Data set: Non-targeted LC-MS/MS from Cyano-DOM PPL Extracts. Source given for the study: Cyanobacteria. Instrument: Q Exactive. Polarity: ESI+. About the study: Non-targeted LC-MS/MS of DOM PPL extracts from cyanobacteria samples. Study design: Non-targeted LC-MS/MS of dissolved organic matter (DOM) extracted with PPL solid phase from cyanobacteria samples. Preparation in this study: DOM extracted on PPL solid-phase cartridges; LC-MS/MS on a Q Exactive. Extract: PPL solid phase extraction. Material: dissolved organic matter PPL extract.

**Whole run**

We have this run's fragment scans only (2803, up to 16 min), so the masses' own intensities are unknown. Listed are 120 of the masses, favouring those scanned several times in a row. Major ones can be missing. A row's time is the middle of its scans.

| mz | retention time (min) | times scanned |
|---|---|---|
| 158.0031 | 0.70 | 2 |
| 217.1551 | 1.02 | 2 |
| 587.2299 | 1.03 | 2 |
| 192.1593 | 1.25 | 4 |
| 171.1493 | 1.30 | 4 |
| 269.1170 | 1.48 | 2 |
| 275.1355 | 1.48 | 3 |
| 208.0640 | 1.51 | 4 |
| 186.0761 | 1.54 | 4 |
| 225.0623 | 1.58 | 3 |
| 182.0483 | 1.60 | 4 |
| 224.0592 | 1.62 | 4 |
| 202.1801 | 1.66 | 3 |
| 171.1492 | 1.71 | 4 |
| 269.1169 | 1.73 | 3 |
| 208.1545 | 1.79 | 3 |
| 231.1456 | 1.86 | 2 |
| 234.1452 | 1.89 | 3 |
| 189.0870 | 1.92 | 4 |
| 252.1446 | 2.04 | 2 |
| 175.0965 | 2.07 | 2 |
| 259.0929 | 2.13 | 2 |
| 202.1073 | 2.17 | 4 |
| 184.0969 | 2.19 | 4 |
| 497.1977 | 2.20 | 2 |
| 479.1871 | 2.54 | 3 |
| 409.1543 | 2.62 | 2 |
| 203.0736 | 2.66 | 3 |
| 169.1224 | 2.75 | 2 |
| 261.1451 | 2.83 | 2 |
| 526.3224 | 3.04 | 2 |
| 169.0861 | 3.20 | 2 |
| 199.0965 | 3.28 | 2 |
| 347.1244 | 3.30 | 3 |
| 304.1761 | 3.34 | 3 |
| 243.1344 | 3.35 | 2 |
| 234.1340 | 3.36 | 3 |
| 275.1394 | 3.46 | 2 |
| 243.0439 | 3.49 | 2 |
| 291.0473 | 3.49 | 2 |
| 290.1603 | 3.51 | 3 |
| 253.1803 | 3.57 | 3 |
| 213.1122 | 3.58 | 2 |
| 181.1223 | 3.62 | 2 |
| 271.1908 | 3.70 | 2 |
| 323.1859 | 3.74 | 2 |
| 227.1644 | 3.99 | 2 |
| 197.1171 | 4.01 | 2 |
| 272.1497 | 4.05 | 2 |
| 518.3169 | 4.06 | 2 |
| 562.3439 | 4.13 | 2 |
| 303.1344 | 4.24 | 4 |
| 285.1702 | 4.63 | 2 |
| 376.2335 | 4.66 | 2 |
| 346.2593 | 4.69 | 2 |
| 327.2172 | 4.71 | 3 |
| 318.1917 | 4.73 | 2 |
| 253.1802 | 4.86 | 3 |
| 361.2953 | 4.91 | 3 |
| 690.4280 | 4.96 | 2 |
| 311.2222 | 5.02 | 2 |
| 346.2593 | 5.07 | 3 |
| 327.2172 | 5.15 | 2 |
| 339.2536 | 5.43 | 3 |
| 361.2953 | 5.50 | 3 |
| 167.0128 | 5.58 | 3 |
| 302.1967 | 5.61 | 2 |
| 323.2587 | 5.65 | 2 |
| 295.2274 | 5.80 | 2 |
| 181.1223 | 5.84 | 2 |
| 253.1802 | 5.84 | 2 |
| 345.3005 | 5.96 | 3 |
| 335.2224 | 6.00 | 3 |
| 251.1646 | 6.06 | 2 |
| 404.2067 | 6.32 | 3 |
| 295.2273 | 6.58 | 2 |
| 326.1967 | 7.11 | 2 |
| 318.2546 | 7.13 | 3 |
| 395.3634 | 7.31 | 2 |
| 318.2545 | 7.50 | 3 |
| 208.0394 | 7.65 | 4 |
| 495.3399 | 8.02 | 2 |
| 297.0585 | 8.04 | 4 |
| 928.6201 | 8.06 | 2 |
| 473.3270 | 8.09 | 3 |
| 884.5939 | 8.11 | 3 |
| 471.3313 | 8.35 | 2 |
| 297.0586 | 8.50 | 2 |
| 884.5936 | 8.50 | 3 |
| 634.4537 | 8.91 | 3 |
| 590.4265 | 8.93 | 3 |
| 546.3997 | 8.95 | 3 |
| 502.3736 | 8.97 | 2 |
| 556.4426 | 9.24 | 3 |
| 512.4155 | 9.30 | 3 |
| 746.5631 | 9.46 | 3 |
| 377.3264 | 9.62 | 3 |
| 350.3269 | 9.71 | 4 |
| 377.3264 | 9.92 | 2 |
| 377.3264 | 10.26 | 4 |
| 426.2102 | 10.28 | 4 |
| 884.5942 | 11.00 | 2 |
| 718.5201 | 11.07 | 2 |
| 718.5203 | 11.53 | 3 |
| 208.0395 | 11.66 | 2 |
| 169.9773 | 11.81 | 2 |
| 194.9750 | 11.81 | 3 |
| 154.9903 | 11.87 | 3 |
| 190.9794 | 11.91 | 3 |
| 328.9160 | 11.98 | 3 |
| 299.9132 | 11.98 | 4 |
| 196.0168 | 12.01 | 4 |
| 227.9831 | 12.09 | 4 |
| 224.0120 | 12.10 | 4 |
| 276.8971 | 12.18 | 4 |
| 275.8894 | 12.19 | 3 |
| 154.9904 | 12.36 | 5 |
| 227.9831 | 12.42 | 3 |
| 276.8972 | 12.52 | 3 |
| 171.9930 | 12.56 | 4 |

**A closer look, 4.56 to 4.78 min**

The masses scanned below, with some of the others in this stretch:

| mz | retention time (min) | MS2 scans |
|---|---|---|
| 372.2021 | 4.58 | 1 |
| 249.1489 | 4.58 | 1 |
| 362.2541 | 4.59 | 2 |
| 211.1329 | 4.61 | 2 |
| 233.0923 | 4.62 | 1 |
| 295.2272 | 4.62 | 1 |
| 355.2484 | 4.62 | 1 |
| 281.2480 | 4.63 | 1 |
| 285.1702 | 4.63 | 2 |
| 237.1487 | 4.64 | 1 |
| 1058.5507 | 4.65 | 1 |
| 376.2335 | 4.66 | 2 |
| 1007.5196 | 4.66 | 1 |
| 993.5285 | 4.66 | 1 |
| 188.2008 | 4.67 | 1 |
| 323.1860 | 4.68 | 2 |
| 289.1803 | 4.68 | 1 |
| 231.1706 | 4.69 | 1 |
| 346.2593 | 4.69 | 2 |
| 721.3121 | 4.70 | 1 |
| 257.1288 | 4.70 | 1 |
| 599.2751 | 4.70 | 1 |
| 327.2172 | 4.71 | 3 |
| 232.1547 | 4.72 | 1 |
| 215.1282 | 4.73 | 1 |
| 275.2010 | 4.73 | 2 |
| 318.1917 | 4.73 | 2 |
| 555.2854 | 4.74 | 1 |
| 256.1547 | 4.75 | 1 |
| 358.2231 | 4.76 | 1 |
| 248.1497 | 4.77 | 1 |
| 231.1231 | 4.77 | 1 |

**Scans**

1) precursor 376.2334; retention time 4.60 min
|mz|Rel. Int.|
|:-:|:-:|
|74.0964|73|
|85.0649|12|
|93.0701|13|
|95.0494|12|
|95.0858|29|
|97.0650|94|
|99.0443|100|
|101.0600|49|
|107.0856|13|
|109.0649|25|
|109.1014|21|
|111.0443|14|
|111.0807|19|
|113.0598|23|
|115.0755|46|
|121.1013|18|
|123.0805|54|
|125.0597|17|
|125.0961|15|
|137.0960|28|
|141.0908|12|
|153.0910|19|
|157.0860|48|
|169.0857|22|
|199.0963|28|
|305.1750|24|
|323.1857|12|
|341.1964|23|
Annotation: Ion formula C18H34NO7+; adduct and structure open. Estimated probability 0.98.
Annotated peaks:
  85.0649: C5H9O+
  93.0701: C7H9+
  95.0494: C6H7O+
  95.0858: C7H11+
  97.0650: C6H9O+
  99.0443: C5H7O2+
  101.0600: C5H9O2+
  107.0856: C8H11+
  109.0649: C7H9O+
  109.1014: C8H13+
  111.0443: C6H7O2+
  111.0807: C7H11O+
  113.0598: C6H9O2+
  115.0755: C6H11O2+
  121.1013: C9H13+
  123.0805: C8H11O+
  125.0597: C7H9O2+
  125.0961: C8H13O+
  137.0960: C9H13O+
  141.0908: C8H13O2+
  153.0910: C9H13O2+
  157.0860: C8H13O3+
  169.0857: C9H13O3+
  199.0963: C10H15O4+ loss of C8H19NO3
  305.1750: C18H25O4+
  323.1857: C18H27O5+ loss of 2 H2O + NH3
  341.1964: C18H29O6+ loss of H2O + NH3

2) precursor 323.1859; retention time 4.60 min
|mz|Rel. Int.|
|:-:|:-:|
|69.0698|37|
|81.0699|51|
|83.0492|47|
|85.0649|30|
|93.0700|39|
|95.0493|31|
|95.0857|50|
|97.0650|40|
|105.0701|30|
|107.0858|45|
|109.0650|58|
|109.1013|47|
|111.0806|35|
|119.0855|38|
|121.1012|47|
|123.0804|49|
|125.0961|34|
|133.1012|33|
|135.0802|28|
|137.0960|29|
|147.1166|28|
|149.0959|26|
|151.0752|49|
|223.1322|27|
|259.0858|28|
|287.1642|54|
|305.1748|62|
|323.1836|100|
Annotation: Ion formula C18H27O5+; adduct and structure open. Estimated probability 0.92.
Annotated peaks:
  69.0698: C5H9+
  81.0699: C6H9+
  83.0492: C5H7O+
  85.0649: C5H9O+
  93.0700: C7H9+
  95.0493: C6H7O+
  95.0857: C7H11+
  97.0650: C6H9O+
  105.0701: C8H9+
  107.0858: C8H11+
  109.0650: C7H9O+
  109.1013: C8H13+
  111.0806: C7H11O+
  119.0855: C9H11+
  121.1012: C9H13+
  123.0804: C8H11O+
  125.0961: C8H13O+ loss of C10H14O4
  133.1012: C10H13+ loss of C8H14O5
  135.0802: C9H11O+ loss of C9H16O4
  137.0960: C9H13O+ loss of C9H14O4
  147.1166: C11H15+ loss of C7H12O5
  149.0959: C10H13O+ loss of C8H14O4
  151.0752: C9H11O2+ loss of C9H16O3
  223.1322: C13H19O3+ loss of C5H8O2
  287.1642: C18H23O3+ loss of 2 H2O
  305.1748: C18H25O4+ loss of H2O
  323.1836: C18H27O5+ (precursor)

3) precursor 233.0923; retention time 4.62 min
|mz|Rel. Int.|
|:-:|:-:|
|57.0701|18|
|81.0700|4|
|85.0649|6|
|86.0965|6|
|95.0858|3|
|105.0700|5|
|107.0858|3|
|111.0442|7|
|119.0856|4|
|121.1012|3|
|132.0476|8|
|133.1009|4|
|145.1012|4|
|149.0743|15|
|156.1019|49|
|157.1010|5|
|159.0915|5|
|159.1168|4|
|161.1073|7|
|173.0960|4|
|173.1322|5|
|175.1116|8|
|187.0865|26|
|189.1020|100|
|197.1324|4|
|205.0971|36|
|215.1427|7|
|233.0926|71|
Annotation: Ion C12H13N2O3+, likely [M+H]+ of C12H12N2O3; structure open. Estimated probability 0.81.
Annotated peaks:
  57.0701: C4H9+ loss of C8H4N2O3
  85.0649: C5H9O+ loss of C7H4N2O2
  105.0700: C8H9+ loss of C4H4N2O3
  111.0442: C6H7O2+ loss of C6H6N2O
  119.0856: C9H11+ loss of C3H2N2O3
  145.1012: C11H13+ loss of CN2O3
  159.0915: C10H11N2+ loss of C2H2O3
  161.1073: C10H13N2+ loss of C2O3
  187.0865: C11H11N2O+ loss of CH2O2
  189.1020: C11H13N2O+ loss of CO2
  205.0971: C11H13N2O2+ loss of CO
  233.0926: C12H13N2O3+ (precursor)
Chance of each structure for C12H12N2O3 [M+H]+:
  4,6,7-trimethyl-3-oxoquinoxaline-2-carboxylic acid, Cc1cc2nc(C(=O)O)c(=O)n(C)c2cc1C: 22%
  2-(6,7-dimethyl-3-oxo-4H-quinoxalin-2-yl)acetic acid, Cc1cc2nc(CC(=O)O)c(=O)[nH]c2cc1C: 7%
  other: 71%

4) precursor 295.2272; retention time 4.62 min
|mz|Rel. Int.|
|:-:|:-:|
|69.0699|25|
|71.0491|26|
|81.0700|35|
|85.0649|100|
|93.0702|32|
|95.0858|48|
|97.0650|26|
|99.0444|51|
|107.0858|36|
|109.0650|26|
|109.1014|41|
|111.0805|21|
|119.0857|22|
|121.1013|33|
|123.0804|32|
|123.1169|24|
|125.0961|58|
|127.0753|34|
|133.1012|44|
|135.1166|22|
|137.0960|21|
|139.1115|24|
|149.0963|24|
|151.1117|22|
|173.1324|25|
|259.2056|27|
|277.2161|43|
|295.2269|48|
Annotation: Ion formula C18H31O3+; adduct and structure open. Estimated probability 1.00.
Annotated peaks:
  69.0699: C5H9+
  71.0491: C4H7O+
  81.0700: C6H9+
  85.0649: C5H9O+
  93.0702: C7H9+
  95.0858: C7H11+
  97.0650: C6H9O+ loss of C12H22O2
  99.0444: C5H7O2+ loss of C13H24O
  107.0858: C8H11+ loss of C10H20O3
  109.0650: C7H9O+ loss of C11H22O2
  109.1014: C8H13+ loss of C10H18O3
  111.0805: C7H11O+ loss of C11H20O2
  119.0857: C9H11+ loss of C9H20O3
  121.1013: C9H13+ loss of C9H18O3
  123.0804: C8H11O+ loss of C10H20O2
  123.1169: C9H15+ loss of C9H16O3
  125.0961: C8H13O+ loss of C10H18O2
  127.0753: C7H11O2+ loss of C11H20O
  133.1012: C10H13+ loss of C8H18O3
  135.1166: C10H15+ loss of C8H16O3
  137.0960: C9H13O+ loss of C9H18O2
  139.1115: C9H15O+ loss of C9H16O2
  149.0963: C10H13O+ loss of C8H18O2
  151.1117: C10H15O+ loss of C8H16O2
  259.2056: C18H27O+ loss of 2 H2O
  277.2161: C18H29O2+ loss of H2O
  295.2269: C18H31O3+ (precursor)

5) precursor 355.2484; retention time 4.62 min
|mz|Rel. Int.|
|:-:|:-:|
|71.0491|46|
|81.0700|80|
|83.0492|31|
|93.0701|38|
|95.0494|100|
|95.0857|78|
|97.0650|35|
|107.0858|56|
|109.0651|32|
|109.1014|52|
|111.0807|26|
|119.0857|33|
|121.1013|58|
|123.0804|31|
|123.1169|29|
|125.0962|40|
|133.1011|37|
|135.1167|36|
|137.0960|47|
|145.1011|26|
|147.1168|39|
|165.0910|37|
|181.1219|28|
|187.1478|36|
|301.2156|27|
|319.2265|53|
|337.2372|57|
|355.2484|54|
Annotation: Ion formula C20H35O5+; adduct and structure open. Estimated probability 1.00.
Annotated peaks:
  71.0491: C4H7O+
  81.0700: C6H9+
  83.0492: C5H7O+
  93.0701: C7H9+
  95.0494: C6H7O+
  95.0857: C7H11+
  97.0650: C6H9O+
  107.0858: C8H11+
  109.0651: C7H9O+
  109.1014: C8H13+
  111.0807: C7H11O+
  119.0857: C9H11+
  121.1013: C9H13+
  123.0804: C8H11O+
  123.1169: C9H15+
  125.0962: C8H13O+
  133.1011: C10H13+
  135.1167: C10H15+
  137.0960: C9H13O+
  145.1011: C11H13+
  147.1168: C11H15+
  165.0910: C10H13O2+ loss of C10H22O3
  181.1219: C11H17O2+ loss of C9H18O3
  187.1478: C14H19+
  301.2156: C20H29O2+ loss of 3 H2O
  319.2265: C20H31O3+ loss of 2 H2O
  337.2372: C20H33O4+ loss of H2O
  355.2484: C20H35O5+ (precursor)

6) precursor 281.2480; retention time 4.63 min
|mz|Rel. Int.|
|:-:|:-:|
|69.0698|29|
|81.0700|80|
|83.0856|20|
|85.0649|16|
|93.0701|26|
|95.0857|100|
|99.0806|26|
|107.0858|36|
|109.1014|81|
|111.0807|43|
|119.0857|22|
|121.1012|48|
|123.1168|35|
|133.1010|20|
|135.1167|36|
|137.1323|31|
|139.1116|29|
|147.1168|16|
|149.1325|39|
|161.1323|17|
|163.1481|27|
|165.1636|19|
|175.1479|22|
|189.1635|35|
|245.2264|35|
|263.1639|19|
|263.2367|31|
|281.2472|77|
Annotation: Ion formula C18H33O2+; adduct and structure open. Estimated probability 1.00.
Annotated peaks:
  69.0698: C5H9+
  81.0700: C6H9+
  83.0856: C6H11+ loss of C12H22O2
  85.0649: C5H9O+ loss of C13H24O
  93.0701: C7H9+ loss of C11H24O2
  95.0857: C7H11+ loss of C11H22O2
  99.0806: C6H11O+ loss of C12H22O
  107.0858: C8H11+ loss of C10H22O2
  109.1014: C8H13+ loss of C10H20O2
  111.0807: C7H11O+ loss of C11H22O
  119.0857: C9H11+
  121.1012: C9H13+ loss of C9H20O2
  123.1168: C9H15+ loss of C9H18O2
  133.1010: C10H13+
  135.1167: C10H15+ loss of C8H18O2
  137.1323: C10H17+ loss of C8H16O2
  139.1116: C9H15O+ loss of C9H18O
  147.1168: C11H15+
  149.1325: C11H17+ loss of C7H16O2
  163.1481: C12H19+ loss of C6H14O2
  165.1636: C12H21+ loss of C6H12O2
  245.2264: C18H29+ loss of 2 H2O
  263.2367: C18H31O+ loss of H2O
  281.2472: C18H33O2+ (precursor)

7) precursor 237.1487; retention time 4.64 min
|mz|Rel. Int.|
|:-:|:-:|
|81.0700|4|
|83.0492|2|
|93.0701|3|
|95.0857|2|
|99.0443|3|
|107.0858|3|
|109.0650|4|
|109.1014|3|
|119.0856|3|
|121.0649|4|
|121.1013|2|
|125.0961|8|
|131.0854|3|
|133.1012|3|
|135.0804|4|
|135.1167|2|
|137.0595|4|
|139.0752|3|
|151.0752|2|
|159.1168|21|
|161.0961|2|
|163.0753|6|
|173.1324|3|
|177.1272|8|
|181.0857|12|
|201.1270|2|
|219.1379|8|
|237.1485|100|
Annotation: Ion C14H21O3+, likely [M+H]+ of C14H20O3; structure open. Estimated probability 0.89.
Annotated peaks:
  81.0700: C6H9+ loss of C8H12O3
  83.0492: C5H7O+ loss of C9H14O2
  93.0701: C7H9+ loss of C7H12O3
  95.0857: C7H11+ loss of C7H10O3
  99.0443: C5H7O2+ loss of C9H14O
  107.0858: C8H11+ loss of C6H10O3
  109.0650: C7H9O+ loss of C7H12O2
  109.1014: C8H13+ loss of C6H8O3
  119.0856: C9H11+ loss of C5H10O3
  121.0649: C8H9O+ loss of C6H12O2
  121.1013: C9H13+ loss of C5H8O3
  125.0961: C8H13O+ loss of C6H8O2
  131.0854: C10H11+ loss of C4H10O3
  133.1012: C10H13+ loss of C4H8O3
  135.0804: C9H11O+ loss of C5H10O2
  135.1167: C10H15+ loss of C4H6O3
  137.0595: C8H9O2+ loss of C6H12O
  139.0752: C8H11O2+ loss of C6H10O
  151.0752: C9H11O2+ loss of C5H10O
  159.1168: C12H15+ loss of C2H6O3
  161.0961: C11H13O+ loss of C3H8O2
  163.0753: C10H11O2+ loss of C4H10O
  173.1324: C13H17+ loss of CH2O2 + H2O
  177.1272: C12H17O+ loss of C2H4O2
  181.0857: C10H13O3+ loss of C4H8
  201.1270: C14H17O+ loss of 2 H2O
  219.1379: C14H19O2+ loss of H2O
  237.1485: C14H21O3+ (precursor)

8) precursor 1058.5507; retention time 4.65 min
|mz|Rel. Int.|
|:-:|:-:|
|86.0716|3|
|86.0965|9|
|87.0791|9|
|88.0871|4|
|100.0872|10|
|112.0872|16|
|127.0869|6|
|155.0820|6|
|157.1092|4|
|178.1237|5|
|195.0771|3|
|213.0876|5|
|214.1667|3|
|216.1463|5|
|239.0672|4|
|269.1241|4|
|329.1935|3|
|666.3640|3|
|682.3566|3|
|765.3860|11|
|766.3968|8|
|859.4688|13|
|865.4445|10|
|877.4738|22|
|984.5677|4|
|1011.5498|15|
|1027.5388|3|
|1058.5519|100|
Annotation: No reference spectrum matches. No formula scored well. By mass alone: 127.0869 C6H11N2O+, 88.0871 C3H10N3+, 86.0965 C5H12N+. Possible markers: 86.0965 (leucine or isoleucine immonium).

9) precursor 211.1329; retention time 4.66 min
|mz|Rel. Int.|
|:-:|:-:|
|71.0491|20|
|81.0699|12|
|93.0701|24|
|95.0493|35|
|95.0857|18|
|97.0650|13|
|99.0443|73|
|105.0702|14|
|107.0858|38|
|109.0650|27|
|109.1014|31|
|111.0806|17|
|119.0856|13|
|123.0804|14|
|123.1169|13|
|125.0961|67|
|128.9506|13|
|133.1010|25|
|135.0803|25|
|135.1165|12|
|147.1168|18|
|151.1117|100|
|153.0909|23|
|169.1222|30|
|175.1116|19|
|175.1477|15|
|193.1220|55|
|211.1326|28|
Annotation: Ion C12H19O3+, likely [M+H]+ of C12H18O3; structure open. Estimated probability 0.74.
Annotated peaks:
  71.0491: C4H7O+ loss of C8H12O2
  81.0699: C6H9+ loss of C6H10O3
  93.0701: C7H9+ loss of C5H10O3
  95.0493: C6H7O+ loss of C6H12O2
  95.0857: C7H11+ loss of C5H8O3
  97.0650: C6H9O+ loss of C6H10O2
  99.0443: C5H7O2+ loss of C7H12O
  105.0702: C8H9+ loss of C4H10O3
  107.0858: C8H11+ loss of C4H8O3
  109.0650: C7H9O+ loss of C5H10O2
  109.1014: C8H13+ loss of C4H6O3
  111.0806: C7H11O+ loss of C5H8O2
  119.0856: C9H11+ loss of C3H8O3
  123.0804: C8H11O+ loss of C4H8O2
  123.1169: C9H15+ loss of C3H4O3
  125.0961: C8H13O+ loss of C4H6O2
  133.1010: C10H13+ loss of C2H6O3
  135.0803: C9H11O+ loss of C3H8O2
  135.1165: C10H15+ loss of C2H4O3
  147.1168: C11H15+ loss of CH2O2 + H2O
  151.1117: C10H15O+ loss of C2H4O2
  153.0909: C9H13O2+ loss of C3H6O
  169.1222: C10H17O2+ loss of C2H2O
  175.1116: C12H15O+ loss of 2 H2O
  193.1220: C12H17O2+ loss of H2O
  211.1326: C12H19O3+ (precursor)

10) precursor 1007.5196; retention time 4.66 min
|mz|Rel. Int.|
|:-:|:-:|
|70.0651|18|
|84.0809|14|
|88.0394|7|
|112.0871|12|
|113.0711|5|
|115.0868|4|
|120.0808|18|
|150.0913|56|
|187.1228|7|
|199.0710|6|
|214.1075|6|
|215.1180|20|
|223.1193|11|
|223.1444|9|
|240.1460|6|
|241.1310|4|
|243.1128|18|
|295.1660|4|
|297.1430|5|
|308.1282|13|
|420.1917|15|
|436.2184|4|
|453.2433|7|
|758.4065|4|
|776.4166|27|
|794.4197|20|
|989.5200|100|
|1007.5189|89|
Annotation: Tentative composition C49H71N10O13+. Estimated probability 0.82.
Annotated peaks:
  70.0651: C4H8N+
  84.0809: C5H10N+
  88.0394: C3H6NO2+
  112.0871: C5H10N3+
  113.0711: C5H9N2O+
  115.0868: C5H11N2O+
  120.0808: C8H10N+
  150.0913: C9H12NO+
  187.1228: C12H15N2+
  199.0710: C8H11N2O4+
  214.1075: C10H16NO4+
  215.1180: C13H15N2O+
  223.1193: C10H15N4O2+
  223.1444: C12H19N2O2+
  240.1460: C10H18N5O2+
  243.1128: C14H15N2O2+
  1007.5189: C49H71N10O13+ (precursor)

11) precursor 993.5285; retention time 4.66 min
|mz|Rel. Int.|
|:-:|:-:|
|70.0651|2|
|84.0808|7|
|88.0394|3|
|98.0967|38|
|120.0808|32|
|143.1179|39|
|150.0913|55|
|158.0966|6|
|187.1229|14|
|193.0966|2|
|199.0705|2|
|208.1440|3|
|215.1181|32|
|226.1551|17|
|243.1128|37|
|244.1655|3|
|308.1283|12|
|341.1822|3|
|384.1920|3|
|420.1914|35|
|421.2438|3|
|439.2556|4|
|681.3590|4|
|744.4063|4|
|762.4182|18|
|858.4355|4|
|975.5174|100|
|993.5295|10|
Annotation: Ion C50H73N8O13+, likely [M+H]+ of C50H72N8O13; structure open. Estimated probability 0.90. Likely class: Peptidomimetics.
Annotated peaks:
  84.0808: C5H10N+
  98.0967: C6H12N+
  120.0808: C8H10N+
  143.1179: C7H15N2O+
  150.0913: C9H12NO+
  158.0966: C11H12N+
  187.1229: C12H15N2+
  215.1181: C13H15N2O+
  226.1551: C11H20N3O2+
  243.1128: C14H15N2O2+
  308.1283: C19H18NO3+
  975.5174: C50H71N8O12+ loss of H2O
  993.5295: C50H73N8O13+ (precursor)
Chance of each structure for C50H72N8O13 [M+H]+:
  CCCCCC(=O)NC(CC(=O)O)C(=O)NC1C(=O)NC(CCCCNC)C(=O)NC2CCC(O)N(C2=O)C(Cc2ccccc2)C(=O)N(C)C(Cc2ccc(O)cc2)C(=O)NC(C(C)C)C(=O)OC1C (in silico): 21%
  other: 79%

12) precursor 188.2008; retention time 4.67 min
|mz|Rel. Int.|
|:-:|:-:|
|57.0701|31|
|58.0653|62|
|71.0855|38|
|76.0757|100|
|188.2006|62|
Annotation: Ion C11H26NO+, likely [M+H]+ of C11H25NO; structure open. Estimated probability 1.00. Likely class: Organonitrogen compounds.
Annotated peaks:
  57.0701: C4H9+ loss of C7H17NO
  58.0653: C3H8N+ loss of C8H18O
  71.0855: C5H11+ loss of C6H15NO
  76.0757: C3H10NO+ loss of C8H16
  188.2006: C11H26NO+ (precursor)

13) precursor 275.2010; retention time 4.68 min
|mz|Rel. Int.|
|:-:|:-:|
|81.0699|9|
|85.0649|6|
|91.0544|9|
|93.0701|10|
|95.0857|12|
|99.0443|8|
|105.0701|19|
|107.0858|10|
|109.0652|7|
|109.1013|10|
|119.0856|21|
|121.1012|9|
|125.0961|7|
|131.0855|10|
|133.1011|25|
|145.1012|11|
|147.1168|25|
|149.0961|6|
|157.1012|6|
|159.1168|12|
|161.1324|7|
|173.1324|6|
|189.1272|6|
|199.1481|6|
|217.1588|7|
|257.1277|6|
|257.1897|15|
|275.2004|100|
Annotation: Ion formula C18H27O2+; adduct and structure open. Estimated probability 1.00. Likely class: Fatty Acyls.
Annotated peaks:
  81.0699: C6H9+ loss of C12H18O2
  85.0649: C5H9O+ loss of C13H18O
  91.0544: C7H7+ loss of C11H20O2
  93.0701: C7H9+ loss of C11H18O2
  95.0857: C7H11+ loss of C11H16O2
  99.0443: C5H7O2+ loss of C13H20
  105.0701: C8H9+ loss of C10H18O2
  107.0858: C8H11+ loss of C10H16O2
  109.0652: C7H9O+ loss of C11H18O
  109.1013: C8H13+ loss of C10H14O2
  119.0856: C9H11+ loss of C9H16O2
  121.1012: C9H13+ loss of C9H14O2
  125.0961: C8H13O+ loss of C10H14O
  131.0855: C10H11+ loss of C8H16O2
  133.1011: C10H13+ loss of C8H14O2
  145.1012: C11H13+ loss of C7H14O2
  147.1168: C11H15+ loss of C7H12O2
  149.0961: C10H13O+ loss of C8H14O
  157.1012: C12H13+ loss of C6H14O2
  159.1168: C12H15+ loss of C6H12O2
  161.1324: C12H17+ loss of C6H10O2
  173.1324: C13H17+ loss of C5H10O2
  189.1272: C13H17O+ loss of C5H10O
  199.1481: C15H19+ loss of C3H8O2
  217.1588: C15H21O+ loss of C3H6O
  257.1897: C18H25O+ loss of H2O
  275.2004: C18H27O2+ (precursor)

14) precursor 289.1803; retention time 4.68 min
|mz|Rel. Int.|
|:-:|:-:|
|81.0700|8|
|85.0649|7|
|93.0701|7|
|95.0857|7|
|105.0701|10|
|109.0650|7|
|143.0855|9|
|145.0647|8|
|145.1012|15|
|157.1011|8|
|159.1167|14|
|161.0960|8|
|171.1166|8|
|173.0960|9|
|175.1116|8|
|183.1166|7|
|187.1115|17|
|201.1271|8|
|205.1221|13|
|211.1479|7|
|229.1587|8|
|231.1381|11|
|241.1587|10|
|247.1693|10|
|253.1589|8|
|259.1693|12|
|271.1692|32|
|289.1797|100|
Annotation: Ion formula C18H25O3+; adduct and structure open. Estimated probability 1.00.
Annotated peaks:
  81.0700: C6H9+
  85.0649: C5H9O+
  93.0701: C7H9+ loss of C11H16O3
  95.0857: C7H11+ loss of C11H14O3
  105.0701: C8H9+ loss of C10H16O3
  109.0650: C7H9O+ loss of C11H16O2
  143.0855: C11H11+ loss of C7H14O3
  145.0647: C10H9O+ loss of C8H16O2
  145.1012: C11H13+ loss of C7H12O3
  157.1011: C12H13+ loss of C6H12O3
  159.1167: C12H15+ loss of C6H10O3
  161.0960: C11H13O+ loss of C7H12O2
  171.1166: C13H15+ loss of C5H10O3
  173.0960: C12H13O+ loss of C6H12O2
  175.1116: C12H15O+ loss of C6H10O2
  183.1166: C14H15+ loss of C4H10O3
  187.1115: C13H15O+ loss of C5H10O2
  201.1271: C14H17O+ loss of C4H8O2
  205.1221: C13H17O2+ loss of C5H8O
  211.1479: C16H19+ loss of C2H6O3
  229.1587: C16H21O+ loss of C2H4O2
  231.1381: C15H19O2+ loss of C3H6O
  241.1587: C17H21O+ loss of CH4O2
  247.1693: C16H23O2+ loss of C2H2O
  253.1589: C18H21O+ loss of 2 H2O
  259.1693: C17H23O2+ loss of CH2O
  271.1692: C18H23O2+ loss of H2O
  289.1797: C18H25O3+ (precursor)

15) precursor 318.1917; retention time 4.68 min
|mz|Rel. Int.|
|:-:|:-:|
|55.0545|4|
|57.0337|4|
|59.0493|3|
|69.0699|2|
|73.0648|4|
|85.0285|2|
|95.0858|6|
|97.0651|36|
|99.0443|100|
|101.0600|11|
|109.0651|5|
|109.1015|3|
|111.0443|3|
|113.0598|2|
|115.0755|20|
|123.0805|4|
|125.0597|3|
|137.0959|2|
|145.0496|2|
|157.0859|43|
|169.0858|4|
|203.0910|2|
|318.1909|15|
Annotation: Ion formula C15H28NO6+; adduct and structure open. Estimated probability 0.98.
Annotated peaks:
  57.0337: C3H5O+
  95.0858: C7H11+
  97.0651: C6H9O+
  99.0443: C5H7O2+
  101.0600: C5H9O2+
  109.0651: C7H9O+
  115.0755: C6H11O2+
  157.0859: C8H13O3+ loss of C7H15NO3
  318.1909: C15H28NO6+ (precursor)

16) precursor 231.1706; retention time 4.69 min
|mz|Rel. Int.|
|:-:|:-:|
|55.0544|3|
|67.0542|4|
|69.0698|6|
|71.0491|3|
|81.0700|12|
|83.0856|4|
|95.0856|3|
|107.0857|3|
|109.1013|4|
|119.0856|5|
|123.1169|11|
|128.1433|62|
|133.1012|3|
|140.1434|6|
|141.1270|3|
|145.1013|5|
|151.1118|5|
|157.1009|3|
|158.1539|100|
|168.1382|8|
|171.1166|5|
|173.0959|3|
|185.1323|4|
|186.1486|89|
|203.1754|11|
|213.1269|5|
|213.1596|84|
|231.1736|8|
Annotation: Ion C11H23N2O3+, likely [M+H]+ of C11H22N2O3; structure open. Estimated probability 0.97. Likely class: Carboxylic acids and derivatives.
Annotated peaks:
  67.0542: C5H7+ loss of C6H16N2O3
  69.0698: C5H9+ loss of C6H14N2O3
  81.0700: C6H9+ loss of C5H14N2O3
  119.0856: C9H11+
  123.1169: C9H15+ loss of C2H8N2O3
  128.1433: C8H18N+ loss of C3H5NO3
  140.1434: C9H18N+ loss of C2H5NO3
  151.1118: C10H15O+
  158.1539: C9H20NO+ loss of C2H3NO2
  168.1382: C10H18NO+ loss of CH5NO2
  186.1486: C10H20NO2+ loss of CH3NO
  203.1754: C10H23N2O2+ loss of CO
  213.1596: C11H21N2O2+ loss of H2O

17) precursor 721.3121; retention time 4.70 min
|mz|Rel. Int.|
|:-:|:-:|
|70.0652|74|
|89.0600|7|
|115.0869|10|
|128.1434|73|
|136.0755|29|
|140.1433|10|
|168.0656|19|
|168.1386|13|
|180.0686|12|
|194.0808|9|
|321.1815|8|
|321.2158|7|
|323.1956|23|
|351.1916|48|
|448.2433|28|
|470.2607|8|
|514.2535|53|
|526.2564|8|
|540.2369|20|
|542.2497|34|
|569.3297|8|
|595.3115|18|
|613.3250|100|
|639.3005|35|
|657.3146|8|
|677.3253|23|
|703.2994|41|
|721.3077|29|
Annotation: Tentative composition C34H49N4O11S+. Estimated probability 0.79.
Annotated peaks:
  70.0652: C4H8N+
  89.0600: C4H9O2+
  115.0869: C5H11N2O+
  128.1434: C8H18N+
  136.0755: C8H10NO+
  140.1433: C9H18N+
  168.0656: C8H10NO3+
  168.1386: C10H18NO+
  180.0686: C6H14NO3S+
  194.0808: C10H12NO3+
  321.1815: C17H25N2O4+
  323.1956: C17H27N2O4+
  351.1916: C18H27N2O5+
  470.2607: C20H40NO11+
  639.3005: C33H43N4O9+
  703.2994: C34H47N4O10S+ loss of H2O
  721.3077: C34H49N4O11S+ (precursor)

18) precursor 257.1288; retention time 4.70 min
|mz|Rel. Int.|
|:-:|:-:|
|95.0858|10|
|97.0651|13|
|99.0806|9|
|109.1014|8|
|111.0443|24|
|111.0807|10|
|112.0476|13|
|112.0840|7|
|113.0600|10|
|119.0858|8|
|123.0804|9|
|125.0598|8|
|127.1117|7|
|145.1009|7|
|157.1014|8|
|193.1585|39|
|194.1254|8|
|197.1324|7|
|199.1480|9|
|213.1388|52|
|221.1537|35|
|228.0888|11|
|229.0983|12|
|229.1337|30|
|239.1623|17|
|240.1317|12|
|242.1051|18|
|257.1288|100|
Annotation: Tentative composition C15H17N2O2+. Estimated probability 0.65.
Annotated peaks:
  95.0858: C7H11+ loss of C8H6N2O2
  97.0651: C6H9O+ loss of C9H8N2O
  99.0806: C6H11O+ loss of C9H6N2O
  109.1014: C8H13+ loss of C7H4N2O2
  111.0443: C6H7O2+ loss of C9H10N2
  111.0807: C7H11O+ loss of C8H6N2O
  113.0600: C6H9O2+ loss of C9H8N2
  119.0858: C9H11+ loss of C6H6N2O2
  123.0804: C8H11O+ loss of C7H6N2O
  125.0598: C7H9O2+ loss of C8H8N2
  145.1009: C11H13+ loss of C4H4N2O2
  157.1014: C12H13+ loss of C3H4N2O2
  213.1388: C14H17N2+ loss of CO2
  228.0888: C13H12N2O2+•
  229.0983: C13H13N2O2+ loss of C2H4
  229.1337: C14H17N2O+ loss of CO
  242.1051: C14H14N2O2+•
  257.1288: C15H17N2O2+ (precursor)

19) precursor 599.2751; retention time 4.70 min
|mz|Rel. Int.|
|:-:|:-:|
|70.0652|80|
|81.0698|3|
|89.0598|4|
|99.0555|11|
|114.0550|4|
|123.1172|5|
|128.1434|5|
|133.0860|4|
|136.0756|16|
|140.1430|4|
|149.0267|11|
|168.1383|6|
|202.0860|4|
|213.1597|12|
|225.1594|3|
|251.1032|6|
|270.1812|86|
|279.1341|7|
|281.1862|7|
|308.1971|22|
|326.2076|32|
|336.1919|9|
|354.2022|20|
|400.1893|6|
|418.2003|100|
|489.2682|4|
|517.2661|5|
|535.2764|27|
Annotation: Ion C27H43N4O9S+, likely [M+H]+ of C27H42N4O9S; structure open. Estimated probability 0.99. Likely class: Carboxylic acids and derivatives.
Annotated peaks:
  70.0652: C4H8N+
  89.0598: C4H9O2+
  99.0555: C4H7N2O+
  123.1172: C9H15+
  128.1434: C8H18N+
  133.0860: C6H13O3+
  136.0756: C8H10NO+
  149.0267: C5H9O3S+
  168.1383: C10H18NO+
  202.0860: C12H12NO2+
  213.1597: C11H21N2O2+
  251.1032: C12H15N2O4+
  270.1812: C13H24N3O3+
  279.1341: C14H19N2O4+
  281.1862: C15H25N2O3+
  308.1971: C16H26N3O3+
  326.2076: C16H28N3O4+
  336.1919: C17H26N3O4+
  354.2022: C17H28N3O5+
  517.2661: C26H37N4O7+
  535.2764: C26H39N4O8+ loss of CH4OS

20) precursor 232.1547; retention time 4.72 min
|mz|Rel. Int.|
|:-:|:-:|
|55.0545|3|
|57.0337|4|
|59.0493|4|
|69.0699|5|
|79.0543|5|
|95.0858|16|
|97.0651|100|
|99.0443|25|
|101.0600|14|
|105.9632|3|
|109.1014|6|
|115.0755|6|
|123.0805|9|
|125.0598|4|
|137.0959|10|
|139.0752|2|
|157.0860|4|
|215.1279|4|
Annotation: Ion formula C11H22NO4+; adduct and structure open. Estimated probability 1.00.
Annotated peaks:
  57.0337: C3H5O+ loss of C8H17NO3
  59.0493: C3H7O+ loss of C8H15NO3
  69.0699: C5H9+ loss of C6H13NO4
  79.0543: C6H7+
  95.0858: C7H11+ loss of C4H11NO4
  97.0651: C6H9O+ loss of C5H13NO3
  99.0443: C5H7O2+ loss of C6H15NO2
  101.0600: C5H9O2+ loss of C6H13NO2
  109.1014: C8H13+ loss of C3H9NO4
  115.0755: C6H11O2+ loss of C5H11NO2
  123.0805: C8H11O+
  125.0598: C7H9O2+
  137.0959: C9H13O+
  157.0860: C8H13O3+ loss of C3H9NO
  215.1279: C11H19O4+ loss of NH3

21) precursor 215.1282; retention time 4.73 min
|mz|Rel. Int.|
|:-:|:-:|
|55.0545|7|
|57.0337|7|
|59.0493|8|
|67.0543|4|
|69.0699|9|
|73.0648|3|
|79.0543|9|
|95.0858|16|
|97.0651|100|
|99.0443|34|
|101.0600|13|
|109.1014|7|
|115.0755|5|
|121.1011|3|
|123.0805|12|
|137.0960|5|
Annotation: Ion C11H19O4+, likely [M+H]+ of C11H18O4; structure open. Estimated probability 0.73.
Annotated peaks:
  55.0545: C4H7+ loss of C7H12O4
  57.0337: C3H5O+ loss of C8H14O3
  59.0493: C3H7O+ loss of C8H12O3
  67.0543: C5H7+ loss of C6H12O4
  69.0699: C5H9+ loss of C6H10O4
  79.0543: C6H7+ loss of C5H12O4
  95.0858: C7H11+ loss of C4H8O4
  97.0651: C6H9O+ loss of C5H10O3
  99.0443: C5H7O2+ loss of C6H12O2
  101.0600: C5H9O2+ loss of C6H10O2
  109.1014: C8H13+ loss of C3H6O4
  115.0755: C6H11O2+ loss of C5H8O2
  123.0805: C8H11O+ loss of C3H8O3
  137.0960: C9H13O+ loss of C2H6O3

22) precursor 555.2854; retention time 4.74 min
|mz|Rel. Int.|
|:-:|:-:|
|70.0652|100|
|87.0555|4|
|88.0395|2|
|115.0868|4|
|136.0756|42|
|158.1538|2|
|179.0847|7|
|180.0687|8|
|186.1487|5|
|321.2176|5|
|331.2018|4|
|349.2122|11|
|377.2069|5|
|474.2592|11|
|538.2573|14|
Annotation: Tentative composition C26H43N4O7S+. Estimated probability 0.90.
Annotated peaks:
  70.0652: C4H8N+
  136.0756: C8H10NO+
  180.0687: C6H14NO3S+
  186.1487: C10H20NO2+
  321.2176: C18H29N2O3+
  349.2122: C19H29N2O4+
  377.2069: C20H29N2O5+ loss of C6H14N2O2S
  474.2592: C25H36N3O6+
  538.2573: C26H40N3O7S+ loss of NH3

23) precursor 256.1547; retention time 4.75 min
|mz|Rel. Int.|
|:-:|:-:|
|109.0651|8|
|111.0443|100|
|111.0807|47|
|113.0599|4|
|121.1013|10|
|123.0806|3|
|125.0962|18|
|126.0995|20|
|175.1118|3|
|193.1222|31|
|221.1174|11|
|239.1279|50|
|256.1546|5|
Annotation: Ion C13H22NO4+, likely [M+NH4]+ of C13H18O4; structure open. Estimated probability 0.98.
Annotated peaks:
  109.0651: C7H9O+ loss of C6H13NO3
  111.0443: C6H7O2+ loss of C7H15NO2
  111.0807: C7H11O+ loss of C6H11NO3
  113.0599: C6H9O2+ loss of C7H13NO2
  121.1013: C9H13+ loss of C4H9NO4
  125.0962: C8H13O+ loss of C5H9NO3
  193.1222: C12H17O2+ loss of CH5NO2
  221.1174: C13H17O3+ loss of H2O + NH3
  239.1279: C13H19O4+ loss of NH3
  256.1546: C13H22NO4+ (precursor)

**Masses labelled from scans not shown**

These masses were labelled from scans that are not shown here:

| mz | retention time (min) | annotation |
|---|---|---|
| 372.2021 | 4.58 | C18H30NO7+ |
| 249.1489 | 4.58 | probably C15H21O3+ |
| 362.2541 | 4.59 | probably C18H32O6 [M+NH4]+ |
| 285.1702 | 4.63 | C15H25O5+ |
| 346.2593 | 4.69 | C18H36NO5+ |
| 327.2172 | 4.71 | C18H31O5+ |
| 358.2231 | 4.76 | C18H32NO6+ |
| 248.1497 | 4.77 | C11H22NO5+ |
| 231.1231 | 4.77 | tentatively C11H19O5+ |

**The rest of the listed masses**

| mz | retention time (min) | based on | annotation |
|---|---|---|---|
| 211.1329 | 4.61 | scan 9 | probably C12H18O3 [M+H]+ |
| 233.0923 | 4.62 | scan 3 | probably C12H12N2O3 [M+H]+ |
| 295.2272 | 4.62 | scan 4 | C18H31O3+ |
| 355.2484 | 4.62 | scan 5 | C20H35O5+ |
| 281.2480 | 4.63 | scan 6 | C18H33O2+ |
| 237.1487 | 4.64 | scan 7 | probably C14H20O3 [M+H]+ |
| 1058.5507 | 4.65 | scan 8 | not assigned |
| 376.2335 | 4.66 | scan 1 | C18H34NO7+ |
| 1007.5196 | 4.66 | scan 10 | tentatively C49H71N10O13+ |
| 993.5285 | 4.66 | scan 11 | probably C50H72N8O13 [M+H]+ |
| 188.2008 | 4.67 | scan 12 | probably C11H25NO [M+H]+ |
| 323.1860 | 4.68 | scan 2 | C18H27O5+ |
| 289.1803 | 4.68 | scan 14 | C18H25O3+ |
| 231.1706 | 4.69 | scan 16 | probably C11H22N2O3 [M+H]+ |
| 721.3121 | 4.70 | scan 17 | tentatively C34H49N4O11S+ |
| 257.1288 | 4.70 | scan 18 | tentatively C15H17N2O2+ |
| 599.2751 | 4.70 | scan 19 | probably C27H42N4O9S [M+H]+ |
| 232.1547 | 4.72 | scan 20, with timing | probably [M+NH4]+ of the molecule that gives 215.1282 (C11H18O4) |
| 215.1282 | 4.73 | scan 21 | probably C11H18O4 [M+H]+ |
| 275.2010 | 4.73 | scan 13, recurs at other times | C18H27O2+ (perhaps background, or a peak's tail) |
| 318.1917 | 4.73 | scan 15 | C15H28NO6+ |
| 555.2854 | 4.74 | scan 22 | tentatively C26H43N4O7S+ |
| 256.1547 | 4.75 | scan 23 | probably C13H18O4 [M+NH4]+ |

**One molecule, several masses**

- At 4.73 min, 2 masses probably come from one molecule, C11H18O4: 215.1282 [M+H]+ and 232.1547 [M+NH4]+.